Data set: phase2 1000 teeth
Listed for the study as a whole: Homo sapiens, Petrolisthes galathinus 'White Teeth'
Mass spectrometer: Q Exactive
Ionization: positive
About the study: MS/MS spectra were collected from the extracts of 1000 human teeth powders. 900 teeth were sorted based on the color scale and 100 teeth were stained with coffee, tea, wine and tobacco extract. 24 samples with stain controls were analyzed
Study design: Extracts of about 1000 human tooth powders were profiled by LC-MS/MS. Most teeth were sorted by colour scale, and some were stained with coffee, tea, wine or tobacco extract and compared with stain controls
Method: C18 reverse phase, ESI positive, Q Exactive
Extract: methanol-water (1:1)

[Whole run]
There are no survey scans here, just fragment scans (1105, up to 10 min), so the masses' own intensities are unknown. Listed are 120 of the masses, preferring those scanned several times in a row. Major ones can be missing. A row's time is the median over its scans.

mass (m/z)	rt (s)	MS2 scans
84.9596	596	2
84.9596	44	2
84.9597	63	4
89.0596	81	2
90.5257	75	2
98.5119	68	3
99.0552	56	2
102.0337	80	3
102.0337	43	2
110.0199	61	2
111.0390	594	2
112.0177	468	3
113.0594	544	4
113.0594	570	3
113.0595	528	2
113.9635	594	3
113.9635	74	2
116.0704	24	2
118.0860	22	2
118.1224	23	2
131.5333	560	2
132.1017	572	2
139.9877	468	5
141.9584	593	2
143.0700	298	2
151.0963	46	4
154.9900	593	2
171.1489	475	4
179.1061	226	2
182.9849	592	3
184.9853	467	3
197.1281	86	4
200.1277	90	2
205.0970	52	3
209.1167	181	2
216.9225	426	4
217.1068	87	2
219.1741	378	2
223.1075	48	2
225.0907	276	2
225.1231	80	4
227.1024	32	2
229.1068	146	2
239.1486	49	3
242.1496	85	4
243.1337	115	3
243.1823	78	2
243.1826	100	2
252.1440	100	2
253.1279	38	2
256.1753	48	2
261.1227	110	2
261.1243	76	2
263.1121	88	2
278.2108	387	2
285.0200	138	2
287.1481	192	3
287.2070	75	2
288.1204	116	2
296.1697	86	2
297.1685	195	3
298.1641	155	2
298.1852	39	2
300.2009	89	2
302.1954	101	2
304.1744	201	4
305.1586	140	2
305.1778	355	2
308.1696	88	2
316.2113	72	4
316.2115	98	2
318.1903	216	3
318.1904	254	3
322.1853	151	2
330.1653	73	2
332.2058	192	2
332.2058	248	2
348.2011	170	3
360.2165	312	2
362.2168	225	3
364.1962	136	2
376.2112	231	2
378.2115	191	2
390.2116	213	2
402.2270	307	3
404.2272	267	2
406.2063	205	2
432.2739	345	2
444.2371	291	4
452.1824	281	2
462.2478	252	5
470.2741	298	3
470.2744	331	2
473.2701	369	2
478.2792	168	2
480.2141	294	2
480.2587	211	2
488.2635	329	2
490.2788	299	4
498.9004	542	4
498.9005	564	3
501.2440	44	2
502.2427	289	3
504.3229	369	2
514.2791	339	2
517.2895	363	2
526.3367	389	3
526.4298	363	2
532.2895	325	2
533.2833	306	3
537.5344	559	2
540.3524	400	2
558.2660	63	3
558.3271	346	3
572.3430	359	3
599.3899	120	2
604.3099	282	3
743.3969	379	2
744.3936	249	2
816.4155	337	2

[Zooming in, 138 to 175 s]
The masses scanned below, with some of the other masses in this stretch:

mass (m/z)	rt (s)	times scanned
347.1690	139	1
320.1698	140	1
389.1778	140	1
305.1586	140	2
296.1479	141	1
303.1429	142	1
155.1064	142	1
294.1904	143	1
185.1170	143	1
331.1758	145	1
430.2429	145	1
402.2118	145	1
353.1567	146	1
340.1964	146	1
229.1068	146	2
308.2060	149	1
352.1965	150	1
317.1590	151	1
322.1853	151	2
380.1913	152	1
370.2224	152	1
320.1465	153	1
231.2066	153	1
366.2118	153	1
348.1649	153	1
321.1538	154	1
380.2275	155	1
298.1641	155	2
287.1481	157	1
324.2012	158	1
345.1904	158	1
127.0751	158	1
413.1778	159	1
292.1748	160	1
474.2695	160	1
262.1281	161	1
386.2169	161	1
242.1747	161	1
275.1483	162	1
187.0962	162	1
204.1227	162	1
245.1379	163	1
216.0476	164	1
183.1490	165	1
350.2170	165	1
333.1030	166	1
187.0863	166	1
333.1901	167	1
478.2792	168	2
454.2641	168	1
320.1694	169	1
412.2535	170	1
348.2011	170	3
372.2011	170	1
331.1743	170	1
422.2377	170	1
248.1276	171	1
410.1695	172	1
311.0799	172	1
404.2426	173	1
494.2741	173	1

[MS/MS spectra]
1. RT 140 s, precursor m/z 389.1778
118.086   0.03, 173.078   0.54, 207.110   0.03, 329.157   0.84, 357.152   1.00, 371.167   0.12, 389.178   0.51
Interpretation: Best ion formula, uncertain: C16H30NaO9+. (p = 0.64).
Peak formulas, by exact mass: 173.078 C6H14NaO4+; 329.157 C14H26NaO7+ (loss of C2H4O2); 357.152 C15H26NaO8+ (loss of CH4O); 371.167 C16H28NaO8+ (loss of H2O); 389.178 precursor

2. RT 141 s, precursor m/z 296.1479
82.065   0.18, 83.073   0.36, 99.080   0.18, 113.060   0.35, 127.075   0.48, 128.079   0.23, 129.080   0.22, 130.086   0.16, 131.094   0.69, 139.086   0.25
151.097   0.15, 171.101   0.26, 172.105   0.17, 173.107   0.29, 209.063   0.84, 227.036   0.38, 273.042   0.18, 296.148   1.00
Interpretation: Best ion formula, uncertain: C15H22NO5+. A better scan would help confirm this. (p = 0.67).
Peak formulas, by exact mass: 82.065 C5H8N+; 99.080 C6H11O+; 113.060 C6H9O2+; 127.075 C7H11O2+; 130.086 C6H12NO2+; 151.097 C6H15O4+; 171.101 C9H15O3+; 296.148 precursor

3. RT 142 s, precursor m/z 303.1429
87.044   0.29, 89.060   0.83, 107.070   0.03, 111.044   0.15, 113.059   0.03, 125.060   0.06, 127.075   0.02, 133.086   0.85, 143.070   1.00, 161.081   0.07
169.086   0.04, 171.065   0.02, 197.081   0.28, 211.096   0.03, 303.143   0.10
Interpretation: Best ion formula, uncertain: C14H23O7+. (p = 0.53).
Peak formulas, by exact mass: 87.044 C4H7O2+; 89.060 C4H9O2+; 111.044 C6H7O2+; 125.060 C7H9O2+; 133.086 C6H13O3+; 143.070 C7H11O3+; 161.081 C7H13O4+; 197.081 C10H13O4+; 303.143 precursor

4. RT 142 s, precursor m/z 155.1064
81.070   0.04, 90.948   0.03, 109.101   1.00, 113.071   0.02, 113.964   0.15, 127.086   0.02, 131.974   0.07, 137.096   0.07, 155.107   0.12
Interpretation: Likely formula C9H14O2 ([M+H]+, ion C9H15O2+). (p = 0.89).
Peak formulas, by exact mass: 81.070 C6H9+ (loss of C3H6O2); 109.101 C8H13+ (loss of CH2O2); 137.096 C9H13O+ (loss of H2O); 155.107 precursor

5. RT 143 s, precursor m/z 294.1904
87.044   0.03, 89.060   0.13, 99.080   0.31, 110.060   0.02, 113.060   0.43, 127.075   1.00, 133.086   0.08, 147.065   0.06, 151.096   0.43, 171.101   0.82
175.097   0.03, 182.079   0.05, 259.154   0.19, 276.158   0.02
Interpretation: Likely formula C13H24O6 ([M+NH4]+, ion C13H28NO6+). (p = 0.99).
Structure candidates for C13H24O6 [M+NH4]+, most likely first: CC(=O)CCCCC(=O)OCCOCCOCCO (in silico): 0.17; not listed: 0.83
Peak formulas, by exact mass: 89.060 C4H9O2+; 99.080 C6H11O+; 113.060 C6H9O2+; 127.075 C7H11O2+; 133.086 C6H13O3+; 147.065 C6H11O4+; 151.096 C6H15O4+; 259.154 C13H23O5+ (loss of H2O + NH3)

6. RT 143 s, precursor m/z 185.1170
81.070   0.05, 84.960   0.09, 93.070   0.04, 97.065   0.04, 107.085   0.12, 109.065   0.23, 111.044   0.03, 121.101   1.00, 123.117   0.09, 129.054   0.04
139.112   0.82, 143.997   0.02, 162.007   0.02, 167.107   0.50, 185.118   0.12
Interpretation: Ion formula C10H17O3+; adduct and structure open. (p = 1.00).
Peak formulas, by exact mass: 81.070 C6H9+; 93.070 C7H9+ (loss of C3H8O3); 97.065 C6H9O+ (loss of C4H8O2); 107.085 C8H11+ (loss of C2H6O3); 109.065 C7H9O+ (loss of C3H8O2); 121.101 C9H13+ (loss of CH2O2 + H2O); 123.117 C9H15+ (loss of CH2O3); 139.112 C9H15O+ (loss of CH2O2); 167.107 C10H15O2+ (loss of H2O); 185.118 precursor

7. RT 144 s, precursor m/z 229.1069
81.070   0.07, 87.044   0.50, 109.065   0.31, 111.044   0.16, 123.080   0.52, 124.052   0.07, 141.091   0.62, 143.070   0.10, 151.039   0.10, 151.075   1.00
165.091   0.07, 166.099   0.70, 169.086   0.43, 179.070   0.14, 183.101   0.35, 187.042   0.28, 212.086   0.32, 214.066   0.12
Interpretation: Likely formula C11H16O5 ([M+H]+, ion C11H17O5+). (p = 0.81).
Peak formulas, by exact mass: 81.070 C6H9+; 87.044 C4H7O2+; 109.065 C7H9O+; 111.044 C6H7O2+; 123.080 C8H11O+; 141.091 C8H13O2+ (loss of C3H4O3); 143.070 C7H11O3+ (loss of C4H6O2); 151.039 C8H7O3+; 151.075 C9H11O2+ (loss of C2H6O3); 165.091 C10H13O2+ (loss of CH2O2 + H2O); 166.099 C10H14O2+•; 169.086 C9H13O3+ (loss of C2H4O2); 179.070 C10H11O3+; 183.101 C10H15O3+ (loss of CH2O2)

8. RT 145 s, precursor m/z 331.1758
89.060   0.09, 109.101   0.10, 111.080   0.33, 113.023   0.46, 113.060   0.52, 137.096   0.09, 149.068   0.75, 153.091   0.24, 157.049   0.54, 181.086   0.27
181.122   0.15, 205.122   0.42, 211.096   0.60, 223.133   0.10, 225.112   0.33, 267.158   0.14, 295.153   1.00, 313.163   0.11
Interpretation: Best ion formula, uncertain: C16H27O7+. A better scan would help confirm this. (p = 0.54).
Peak formulas, by exact mass: 89.060 C4H9O2+; 109.101 C8H13+; 111.080 C7H11O+; 113.023 C5H5O3+; 113.060 C6H9O2+; 137.096 C9H13O+; 153.091 C9H13O2+; 157.049 C7H9O4+; 181.086 C10H13O3+; 181.122 C11H17O2+; 205.122 C13H17O2+; 211.096 C11H15O4+; 223.133 C13H19O3+; 225.112 C12H17O4+; 267.158 C15H23O4+ (loss of CH2O2 + H2O); 295.153 C16H23O5+ (loss of 2 H2O); 313.163 C16H25O6+ (loss of H2O)

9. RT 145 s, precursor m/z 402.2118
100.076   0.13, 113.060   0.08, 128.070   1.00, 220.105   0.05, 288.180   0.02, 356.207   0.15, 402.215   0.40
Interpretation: Level 4: C19H32NO8+.
Peak formulas, by exact mass: 113.060 C6H9O2+; 356.207 C18H30NO6+ (loss of CH2O2); 402.215 precursor

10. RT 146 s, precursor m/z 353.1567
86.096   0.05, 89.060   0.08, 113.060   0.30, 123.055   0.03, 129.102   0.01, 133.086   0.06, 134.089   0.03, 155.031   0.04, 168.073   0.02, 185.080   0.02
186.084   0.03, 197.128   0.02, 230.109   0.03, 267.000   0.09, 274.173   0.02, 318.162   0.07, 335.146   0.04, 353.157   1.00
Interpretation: Neutral losses: H2O to 335.146. Fragments with one fitting formula: 133.086 C6H13O3+, 89.060 C4H9O2+, 86.096 C5H12N+.

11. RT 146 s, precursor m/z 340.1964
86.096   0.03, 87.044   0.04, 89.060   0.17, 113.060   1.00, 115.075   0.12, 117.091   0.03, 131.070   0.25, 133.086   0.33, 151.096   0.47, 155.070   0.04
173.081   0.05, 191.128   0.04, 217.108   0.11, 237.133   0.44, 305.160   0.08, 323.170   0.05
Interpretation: Best ion formula, uncertain: C14H30NO8+. This ion alone may not settle the call. (p = 0.80).
Peak formulas, by exact mass: 89.060 C4H9O2+; 113.060 C6H9O2+; 115.075 C6H11O2+; 131.070 C6H11O3+; 133.086 C6H13O3+; 151.096 C6H15O4+; 173.081 C8H13O4+; 191.128 C9H19O4+; 237.133 C10H21O6+; 305.160 C14H25O7+ (loss of H2O + NH3); 323.170 C14H27O8+ (loss of NH3)

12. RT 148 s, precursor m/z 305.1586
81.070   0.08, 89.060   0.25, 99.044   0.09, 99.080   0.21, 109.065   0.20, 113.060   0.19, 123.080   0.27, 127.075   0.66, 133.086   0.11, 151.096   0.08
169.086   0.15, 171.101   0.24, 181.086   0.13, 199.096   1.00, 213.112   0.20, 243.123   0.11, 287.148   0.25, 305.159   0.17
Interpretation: Best ion formula, uncertain: C14H25O7+. (p = 0.82).
Peak formulas, by exact mass: 81.070 C6H9+; 89.060 C4H9O2+; 99.044 C5H7O2+; 99.080 C6H11O+; 109.065 C7H9O+; 113.060 C6H9O2+; 123.080 C8H11O+; 127.075 C7H11O2+; 133.086 C6H13O3+; 151.096 C6H15O4+; 169.086 C9H13O3+; 171.101 C9H15O3+; 199.096 C10H15O4+; 213.112 C11H17O4+ (loss of C3H8O3); 243.123 C12H19O5+ (loss of C2H6O2); 287.148 C14H23O6+ (loss of H2O); 305.159 precursor

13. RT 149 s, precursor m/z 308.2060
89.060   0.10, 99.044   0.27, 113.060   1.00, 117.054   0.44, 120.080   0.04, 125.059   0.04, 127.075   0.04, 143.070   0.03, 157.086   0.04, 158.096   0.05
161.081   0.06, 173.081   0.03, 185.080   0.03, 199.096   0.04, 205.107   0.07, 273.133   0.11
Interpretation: Best ion formula, uncertain: C14H30NO6+. (p = 0.62).
Peak formulas, by exact mass: 89.060 C4H9O2+; 99.044 C5H7O2+; 113.060 C6H9O2+; 117.054 C5H9O3+; 120.080 C8H10N+; 125.059 C7H9O2+; 158.096 C11H12N+; 161.081 C7H13O4+; 205.107 C9H17O5+

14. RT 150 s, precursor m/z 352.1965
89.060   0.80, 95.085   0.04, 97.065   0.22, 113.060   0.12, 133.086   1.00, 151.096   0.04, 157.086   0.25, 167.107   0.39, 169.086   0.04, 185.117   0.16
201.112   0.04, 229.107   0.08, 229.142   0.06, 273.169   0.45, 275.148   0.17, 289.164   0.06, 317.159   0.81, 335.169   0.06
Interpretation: Best ion formula, uncertain: C15H30NO8+. (p = 0.65).
Peak formulas, by exact mass: 89.060 C4H9O2+; 95.085 C7H11+; 97.065 C6H9O+; 113.060 C6H9O2+; 133.086 C6H13O3+; 151.096 C6H15O4+; 157.086 C8H13O3+; 167.107 C10H15O2+; 169.086 C9H13O3+; 185.117 C10H17O3+; 201.112 C10H17O4+; 229.142 C12H21O4+; 273.169 C14H25O5+ (loss of CH5NO3); 275.148 C13H23O6+ (loss of C2H7NO2); 289.164 C14H25O6+ (loss of CH5NO2); 317.159 C15H25O7+ (loss of H2O + NH3); 335.169 C15H27O8+ (loss of NH3)

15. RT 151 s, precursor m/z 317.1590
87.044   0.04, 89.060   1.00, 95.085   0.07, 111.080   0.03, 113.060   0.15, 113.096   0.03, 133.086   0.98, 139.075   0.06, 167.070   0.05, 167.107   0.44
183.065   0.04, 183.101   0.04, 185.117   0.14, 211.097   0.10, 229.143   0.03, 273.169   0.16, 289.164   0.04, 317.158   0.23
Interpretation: Best ion formula, uncertain: C15H25O7+. (p = 0.79).
Peak formulas, by exact mass: 89.060 C4H9O2+; 95.085 C7H11+; 113.060 C6H9O2+; 133.086 C6H13O3+; 139.075 C8H11O2+; 167.070 C9H11O3+; 167.107 C10H15O2+; 183.065 C9H11O4+; 185.117 C10H17O3+; 211.097 C11H15O4+; 273.169 C14H25O5+ (loss of CO2); 317.158 precursor

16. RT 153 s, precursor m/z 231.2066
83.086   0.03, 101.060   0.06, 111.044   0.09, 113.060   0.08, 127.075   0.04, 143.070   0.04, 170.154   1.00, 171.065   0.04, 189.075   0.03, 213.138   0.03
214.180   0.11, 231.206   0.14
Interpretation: Likely formula C12H26N2O2 ([M+H]+, ion C12H27N2O2+). (p = 0.83).
Peak formulas, by exact mass: 101.060 C5H9O2+; 111.044 C6H7O2+; 113.060 C6H9O2+; 170.154 C10H20NO+ (loss of C2H7NO); 214.180 C12H24NO2+ (loss of NH3); 231.206 precursor

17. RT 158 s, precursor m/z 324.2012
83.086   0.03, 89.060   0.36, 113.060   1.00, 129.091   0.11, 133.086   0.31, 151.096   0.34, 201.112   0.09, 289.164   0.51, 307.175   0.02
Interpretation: Ion formula C14H30NO7+; adduct and structure open. This ion alone may not settle the call. (p = 0.92).
Peak formulas, by exact mass: 89.060 C4H9O2+; 113.060 C6H9O2+; 129.091 C7H13O2+; 133.086 C6H13O3+; 151.096 C6H15O4+; 289.164 C14H25O6+ (loss of H2O + NH3)

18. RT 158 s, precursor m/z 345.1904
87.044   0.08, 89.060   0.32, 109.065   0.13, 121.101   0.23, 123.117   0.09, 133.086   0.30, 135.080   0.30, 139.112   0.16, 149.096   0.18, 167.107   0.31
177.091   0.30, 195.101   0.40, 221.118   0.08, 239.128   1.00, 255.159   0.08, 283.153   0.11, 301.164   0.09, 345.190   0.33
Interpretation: Ion formula C17H29O7+; adduct and structure open. (p = 0.97).
Peak formulas, by exact mass: 87.044 C4H7O2+; 89.060 C4H9O2+; 109.065 C7H9O+; 121.101 C9H13+; 123.117 C9H15+; 133.086 C6H13O3+; 135.080 C9H11O+; 139.112 C9H15O+; 149.096 C10H13O+; 167.107 C10H15O2+; 177.091 C11H13O2+; 195.101 C11H15O3+; 239.128 C13H19O4+; 255.159 C14H23O4+ (loss of C3H6O3); 283.153 C15H23O5+ (loss of C2H6O2); 301.164 C15H25O6+ (loss of C2H4O); 345.190 precursor

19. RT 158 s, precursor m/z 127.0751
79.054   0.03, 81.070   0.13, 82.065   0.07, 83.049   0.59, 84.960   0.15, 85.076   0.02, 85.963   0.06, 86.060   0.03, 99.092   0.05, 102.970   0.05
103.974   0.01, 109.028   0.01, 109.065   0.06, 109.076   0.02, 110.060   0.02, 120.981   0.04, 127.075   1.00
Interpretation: Ion formula C7H11O2+; adduct and structure open. (p = 0.97).
Structure candidates for C7H10O2 [M+H]+, most likely first: ethenyl 3-methylbut-2-enoate, C=COC(=O)C=C(C)C: 0.06; 6-heptynoic acid, C#CCCCCC(=O)O: 0.05; not listed: 0.89
Peak formulas, by exact mass: 79.054 C6H7+ (loss of CH4O2); 81.070 C6H9+ (loss of CH2O2); 83.049 C5H7O+ (loss of C2H4O); 109.065 C7H9O+ (loss of H2O); 127.075 precursor

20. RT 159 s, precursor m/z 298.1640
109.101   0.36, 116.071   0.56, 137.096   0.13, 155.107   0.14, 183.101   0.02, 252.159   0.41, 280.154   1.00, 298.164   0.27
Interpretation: Likely formula C15H23NO5 ([M+H]+, ion C15H24NO5+). (p = 0.99).
Structure candidates for C15H23NO5 [M+H]+, most likely first: CC1(C(=O)N2CCCC2C(=O)O)CCC(C(=O)O)C1(C)C: 0.15; CC1(C(=O)O)CCC(C(=O)N2CCCC2C(=O)O)C1(C)C (in silico): 0.13; not listed: 0.72
Peak formulas, by exact mass: 109.101 C8H13+; 116.071 C5H10NO2+; 137.096 C9H13O+; 155.107 C9H15O2+; 252.159 C14H22NO3+ (loss of CH2O2); 280.154 C15H22NO4+ (loss of H2O); 298.164 precursor

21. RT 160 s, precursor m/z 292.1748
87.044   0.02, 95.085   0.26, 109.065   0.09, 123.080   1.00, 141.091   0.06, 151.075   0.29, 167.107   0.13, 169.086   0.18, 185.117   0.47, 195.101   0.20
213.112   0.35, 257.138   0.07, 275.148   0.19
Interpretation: Likely formula C13H22O6 ([M+NH4]+, ion C13H26NO6+). (p = 0.98).
Peak formulas, by exact mass: 95.085 C7H11+; 109.065 C7H9O+; 123.080 C8H11O+; 141.091 C8H13O2+; 151.075 C9H11O2+; 167.107 C10H15O2+; 185.117 C10H17O3+; 195.101 C11H15O3+; 213.112 C11H17O4+; 257.138 C13H21O5+ (loss of H2O + NH3); 275.148 C13H23O6+ (loss of NH3)

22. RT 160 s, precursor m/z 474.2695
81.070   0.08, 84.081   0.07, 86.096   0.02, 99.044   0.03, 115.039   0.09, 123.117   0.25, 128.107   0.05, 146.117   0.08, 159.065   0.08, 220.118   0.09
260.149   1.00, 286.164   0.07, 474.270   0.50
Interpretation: Likely formula C23H39NO9 ([M+H]+, ion C23H40NO9+). (p = 0.94). Likely class: Carboxylic acids and derivatives.
Structure candidates for C23H39NO9 [M+H]+, most likely first: COC(=O)CCC(=O)OCCOCCN1C(C)(C)CC(OC(=O)CCC(=O)OC)CC1(C)C (in silico): 0.22; not listed: 0.78
Peak formulas, by exact mass: 81.070 C6H9+; 84.081 C5H10N+; 115.039 C5H7O3+; 123.117 C9H15+; 128.107 C7H14NO+; 146.117 C7H16NO2+; 159.065 C7H11O4+; 220.118 C9H18NO5+; 260.149 C12H22NO5+; 286.164 C14H24NO5+; 474.270 precursor

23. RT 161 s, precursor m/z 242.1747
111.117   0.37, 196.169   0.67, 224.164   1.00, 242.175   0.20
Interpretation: Likely formula C13H23NO3 ([M+H]+, ion C13H24NO3+). (p = 0.99).
Structure candidates for C13H23NO3 [M+H]+, most likely first: CC(C)NC(=O)C1CCC(C)(C(=O)O)C1(C)C: 0.24; CCCNC(=O)C1CCC(C)(C(=O)O)C1(C)C: 0.23; not listed: 0.53
Peak formulas, by exact mass: 111.117 C8H15+; 196.169 C12H22NO+ (loss of CH2O2); 224.164 C13H22NO2+ (loss of H2O); 242.175 precursor

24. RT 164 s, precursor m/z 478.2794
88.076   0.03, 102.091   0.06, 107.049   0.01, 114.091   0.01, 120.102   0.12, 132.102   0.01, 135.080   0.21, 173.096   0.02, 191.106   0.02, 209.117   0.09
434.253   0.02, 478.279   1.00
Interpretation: Likely formula C26H39NO7 ([M+H]+, ion C26H40NO7+). (p = 0.92).
Structure candidates for C26H39NO7 [M+H]+, most likely first: CC(C)(c1ccc(OCC(O)CO)cc1)c1ccc(OCC(O)CN(CCO)CCCO)cc1 (in silico): 0.13; not listed: 0.87
Peak formulas, by exact mass: 88.076 C4H10NO+; 102.091 C5H12NO+; 107.049 C7H7O+; 120.102 C5H14NO2+; 132.102 C6H14NO2+; 135.080 C9H11O+; 173.096 C12H13O+; 191.106 C12H15O2+; 209.117 C12H17O3+; 434.253 C24H36NO6+ (loss of C2H4O); 478.279 precursor

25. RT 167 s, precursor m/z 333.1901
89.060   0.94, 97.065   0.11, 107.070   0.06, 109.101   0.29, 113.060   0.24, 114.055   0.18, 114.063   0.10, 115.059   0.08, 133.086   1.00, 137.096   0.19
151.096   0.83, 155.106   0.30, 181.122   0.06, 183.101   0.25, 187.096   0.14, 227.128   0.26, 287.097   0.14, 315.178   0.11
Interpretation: Likely formula C16H28O7 ([M+H]+, ion C16H29O7+). (p = 0.74).
Peak formulas, by exact mass: 89.060 C4H9O2+; 97.065 C6H9O+; 107.070 C4H11O3+; 109.101 C8H13+; 113.060 C6H9O2+; 133.086 C6H13O3+; 137.096 C9H13O+; 151.096 C6H15O4+; 155.106 C9H15O2+; 181.122 C11H17O2+; 183.101 C10H15O3+; 187.096 C9H15O4+; 227.128 C12H19O4+

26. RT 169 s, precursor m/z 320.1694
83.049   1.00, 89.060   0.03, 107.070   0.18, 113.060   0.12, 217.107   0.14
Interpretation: Ion formula C14H26NO7+; adduct and structure open. (p = 0.99).
Peak formulas, by exact mass: 83.049 C5H7O+; 107.070 C4H11O3+; 113.060 C6H9O2+; 217.107 C10H17O5+

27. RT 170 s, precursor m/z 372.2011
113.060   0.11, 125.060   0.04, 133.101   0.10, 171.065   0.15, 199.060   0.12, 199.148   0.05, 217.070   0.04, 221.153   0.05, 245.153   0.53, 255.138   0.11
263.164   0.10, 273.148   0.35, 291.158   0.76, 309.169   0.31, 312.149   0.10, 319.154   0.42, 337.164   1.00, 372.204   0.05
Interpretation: Likely formula C18H26O7 ([M+NH4]+, ion C18H30NO7+). (p = 0.99).
Peak formulas, by exact mass: 113.060 C6H9O2+; 133.101 C10H13+; 171.065 C8H11O4+; 199.060 C9H11O5+; 199.148 C15H19+; 221.153 C14H21O2+; 245.153 C16H21O2+; 255.138 C17H19O2+; 263.164 C16H23O3+; 273.148 C17H21O3+; 291.158 C17H23O4+; 309.169 C17H25O5+ (loss of CH5NO2); 319.154 C18H23O5+ (loss of 2 H2O + NH3); 337.164 C18H25O6+ (loss of H2O + NH3); 372.204 precursor

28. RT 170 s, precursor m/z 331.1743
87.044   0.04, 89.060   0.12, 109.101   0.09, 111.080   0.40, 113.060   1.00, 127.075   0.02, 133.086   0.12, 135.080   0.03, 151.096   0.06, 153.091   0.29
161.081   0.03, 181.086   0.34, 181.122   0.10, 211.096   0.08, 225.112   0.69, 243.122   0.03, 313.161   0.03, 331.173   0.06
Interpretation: Best ion formula, uncertain: C16H27O7+. (p = 0.75).
Peak formulas, by exact mass: 89.060 C4H9O2+; 109.101 C8H13+; 111.080 C7H11O+; 113.060 C6H9O2+; 133.086 C6H13O3+; 151.096 C6H15O4+; 153.091 C9H13O2+; 181.086 C10H13O3+; 181.122 C11H17O2+; 211.096 C11H15O4+; 225.112 C12H17O4+; 331.173 precursor

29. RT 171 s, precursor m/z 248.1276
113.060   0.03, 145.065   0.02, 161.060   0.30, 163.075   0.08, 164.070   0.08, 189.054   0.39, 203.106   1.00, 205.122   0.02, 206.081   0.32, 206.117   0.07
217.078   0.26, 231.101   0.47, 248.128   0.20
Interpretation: Ion formula C14H18NO3+; adduct and structure open. (p = 1.00).
Peak formulas, by exact mass: 161.060 C10H9O2+ (loss of C4H9NO); 163.075 C10H11O2+ (loss of C4H7NO); 164.070 C9H10NO2+ (loss of C5H8O); 189.054 C11H9O3+ (loss of C3H9N); 203.106 C13H15O2+ (loss of CH3NO); 206.081 C11H12NO3+ (loss of C3H6); 206.117 C12H16NO2+ (loss of C2H2O); 231.101 C14H15O3+ (loss of NH3); 248.128 precursor

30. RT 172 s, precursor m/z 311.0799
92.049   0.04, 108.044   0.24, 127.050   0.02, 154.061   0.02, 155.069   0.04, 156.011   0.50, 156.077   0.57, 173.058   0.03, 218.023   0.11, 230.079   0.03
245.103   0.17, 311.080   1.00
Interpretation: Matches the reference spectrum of Sulfadimethoxine. Formula C12H14N4O4S, ion [M+H]+, structure COc1cc(NS(=O)(=O)c2ccc(N)cc2)nc(OC)n1.
Peak formulas, by exact mass: 92.049 C6H6N+ (piece *c1ccc(N)cc1); 108.044 C6H6NO+; 127.050 C5H7N2O2+; 154.061 C6H8N3O2+ (piece *Nc1cc(OC)nc(OC)n1); 156.011 C6H6NO2S+ (piece *S(=O)(=O)c1ccc(N)cc1); 156.077 C6H10N3O2+ (piece *Nc1cc(OC)nc(OC)n1); 218.023 C6H8N3O4S+ (piece *S(=O)(=O)Nc1cc(OC)nc(OC)n1); 245.103 C12H13N4O2+ (loss of H2O2S); 311.080 precursor

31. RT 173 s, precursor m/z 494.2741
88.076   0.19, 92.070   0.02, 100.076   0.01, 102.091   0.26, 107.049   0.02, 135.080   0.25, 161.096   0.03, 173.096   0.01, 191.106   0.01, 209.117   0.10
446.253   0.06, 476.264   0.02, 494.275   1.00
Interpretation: Best ion formula, uncertain: C26H40NO8+. (p = 0.82).
Peak formulas, by exact mass: 88.076 C4H10NO+; 92.070 C3H10NO2+; 102.091 C5H12NO+; 107.049 C7H7O+; 135.080 C9H11O+; 161.096 C11H13O+; 209.117 C12H17O3+; 446.253 C25H36NO6+ (loss of CH4O2); 476.264 C26H38NO7+ (loss of H2O); 494.275 precursor

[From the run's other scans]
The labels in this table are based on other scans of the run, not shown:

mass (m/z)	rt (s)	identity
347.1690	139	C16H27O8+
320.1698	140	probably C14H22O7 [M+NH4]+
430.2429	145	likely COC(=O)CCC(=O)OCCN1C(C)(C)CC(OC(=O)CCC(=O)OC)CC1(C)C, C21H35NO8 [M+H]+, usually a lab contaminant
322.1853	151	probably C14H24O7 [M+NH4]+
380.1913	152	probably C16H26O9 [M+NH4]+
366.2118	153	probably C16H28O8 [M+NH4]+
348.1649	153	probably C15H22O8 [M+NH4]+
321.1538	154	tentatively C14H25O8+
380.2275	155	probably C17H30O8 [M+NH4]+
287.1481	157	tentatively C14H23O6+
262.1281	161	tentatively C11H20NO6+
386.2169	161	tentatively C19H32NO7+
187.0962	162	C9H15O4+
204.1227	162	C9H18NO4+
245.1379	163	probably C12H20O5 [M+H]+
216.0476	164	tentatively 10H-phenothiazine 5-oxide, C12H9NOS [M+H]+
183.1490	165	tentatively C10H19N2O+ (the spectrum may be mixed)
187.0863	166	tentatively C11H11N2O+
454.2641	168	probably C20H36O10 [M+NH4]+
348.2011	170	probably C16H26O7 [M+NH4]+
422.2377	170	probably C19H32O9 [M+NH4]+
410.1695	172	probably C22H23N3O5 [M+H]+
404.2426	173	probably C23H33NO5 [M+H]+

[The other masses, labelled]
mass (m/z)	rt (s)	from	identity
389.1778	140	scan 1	tentatively C16H30NaO9+
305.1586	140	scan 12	tentatively C14H25O7+
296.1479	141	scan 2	tentatively C15H22NO5+
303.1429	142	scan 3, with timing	probably [M+H]+ of the molecule that gives 320.1698 (C14H22O7)
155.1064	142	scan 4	probably C9H14O2 [M+H]+
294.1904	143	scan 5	probably C13H24O6 [M+NH4]+
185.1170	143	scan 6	C10H17O3+
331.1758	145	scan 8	tentatively C16H27O7+
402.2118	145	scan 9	C19H32NO8+
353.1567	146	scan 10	no label
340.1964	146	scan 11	tentatively C14H30NO8+
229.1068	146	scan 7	probably C11H16O5 [M+H]+
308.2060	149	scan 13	tentatively C14H30NO6+
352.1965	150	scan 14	tentatively C15H30NO8+
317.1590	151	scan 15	tentatively C15H25O7+
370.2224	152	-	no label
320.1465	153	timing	probably [M+Na]+ of the molecule that gives 298.1641 (C15H23NO5)
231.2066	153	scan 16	probably C12H26N2O2 [M+H]+
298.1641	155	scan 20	probably C15H23NO5 [M+H]+
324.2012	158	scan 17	probably C14H30NO7+
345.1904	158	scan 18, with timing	probably [M+H-H2O]+ of the molecule that gives 380.2275 (C17H30O8)
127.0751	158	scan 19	C7H11O2+
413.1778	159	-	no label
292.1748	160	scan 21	probably C13H22O6 [M+NH4]+
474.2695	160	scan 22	probably C23H39NO9 [M+H]+
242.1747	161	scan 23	probably C13H23NO3 [M+H]+
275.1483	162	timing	probably [M+H]+ of the molecule that gives 292.1748 (C13H22O6)
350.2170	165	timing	probably [M+NH4]+ of the molecule that gives 333.1901 (C16H28O7)
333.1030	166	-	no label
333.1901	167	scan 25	probably C16H28O7 [M+H]+
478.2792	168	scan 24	probably C26H39NO7 [M+H]+
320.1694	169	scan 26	C14H26NO7+
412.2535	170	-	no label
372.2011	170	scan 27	probably C18H26O7 [M+NH4]+
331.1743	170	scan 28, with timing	probably [M+H]+ of the molecule that gives 348.2011 (C16H26O7)
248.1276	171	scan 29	C14H18NO3+
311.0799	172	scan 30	putatively Sulfadimethoxine, C12H14N4O4S [M+H]+, often an added standard
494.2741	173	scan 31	tentatively C26H40NO8+

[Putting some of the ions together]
- At 140 s, 2 masses probably come from one molecule, C14H22O7: 320.1698 [M+NH4]+ and 303.1429 [M+H]+.
- At 155 s, 2 masses probably come from one molecule, C17H30O8: 380.2275 [M+NH4]+ and 345.1904 [M+H-H2O]+.
- At 155 s, 2 masses probably come from one molecule, C15H23NO5: 298.1641 [M+H]+ and 320.1465 [M+Na]+.
- At 160 s, 2 masses probably come from one molecule, C13H22O6: 292.1748 [M+NH4]+ and 275.1483 [M+H]+.
- At 167 s, 2 masses probably come from one molecule, C16H28O7: 333.1901 [M+H]+ and 350.2170 [M+NH4]+.
- At 170 s, 2 masses probably come from one molecule, C16H26O7: 348.2011 [M+NH4]+ and 331.1743 [M+H]+.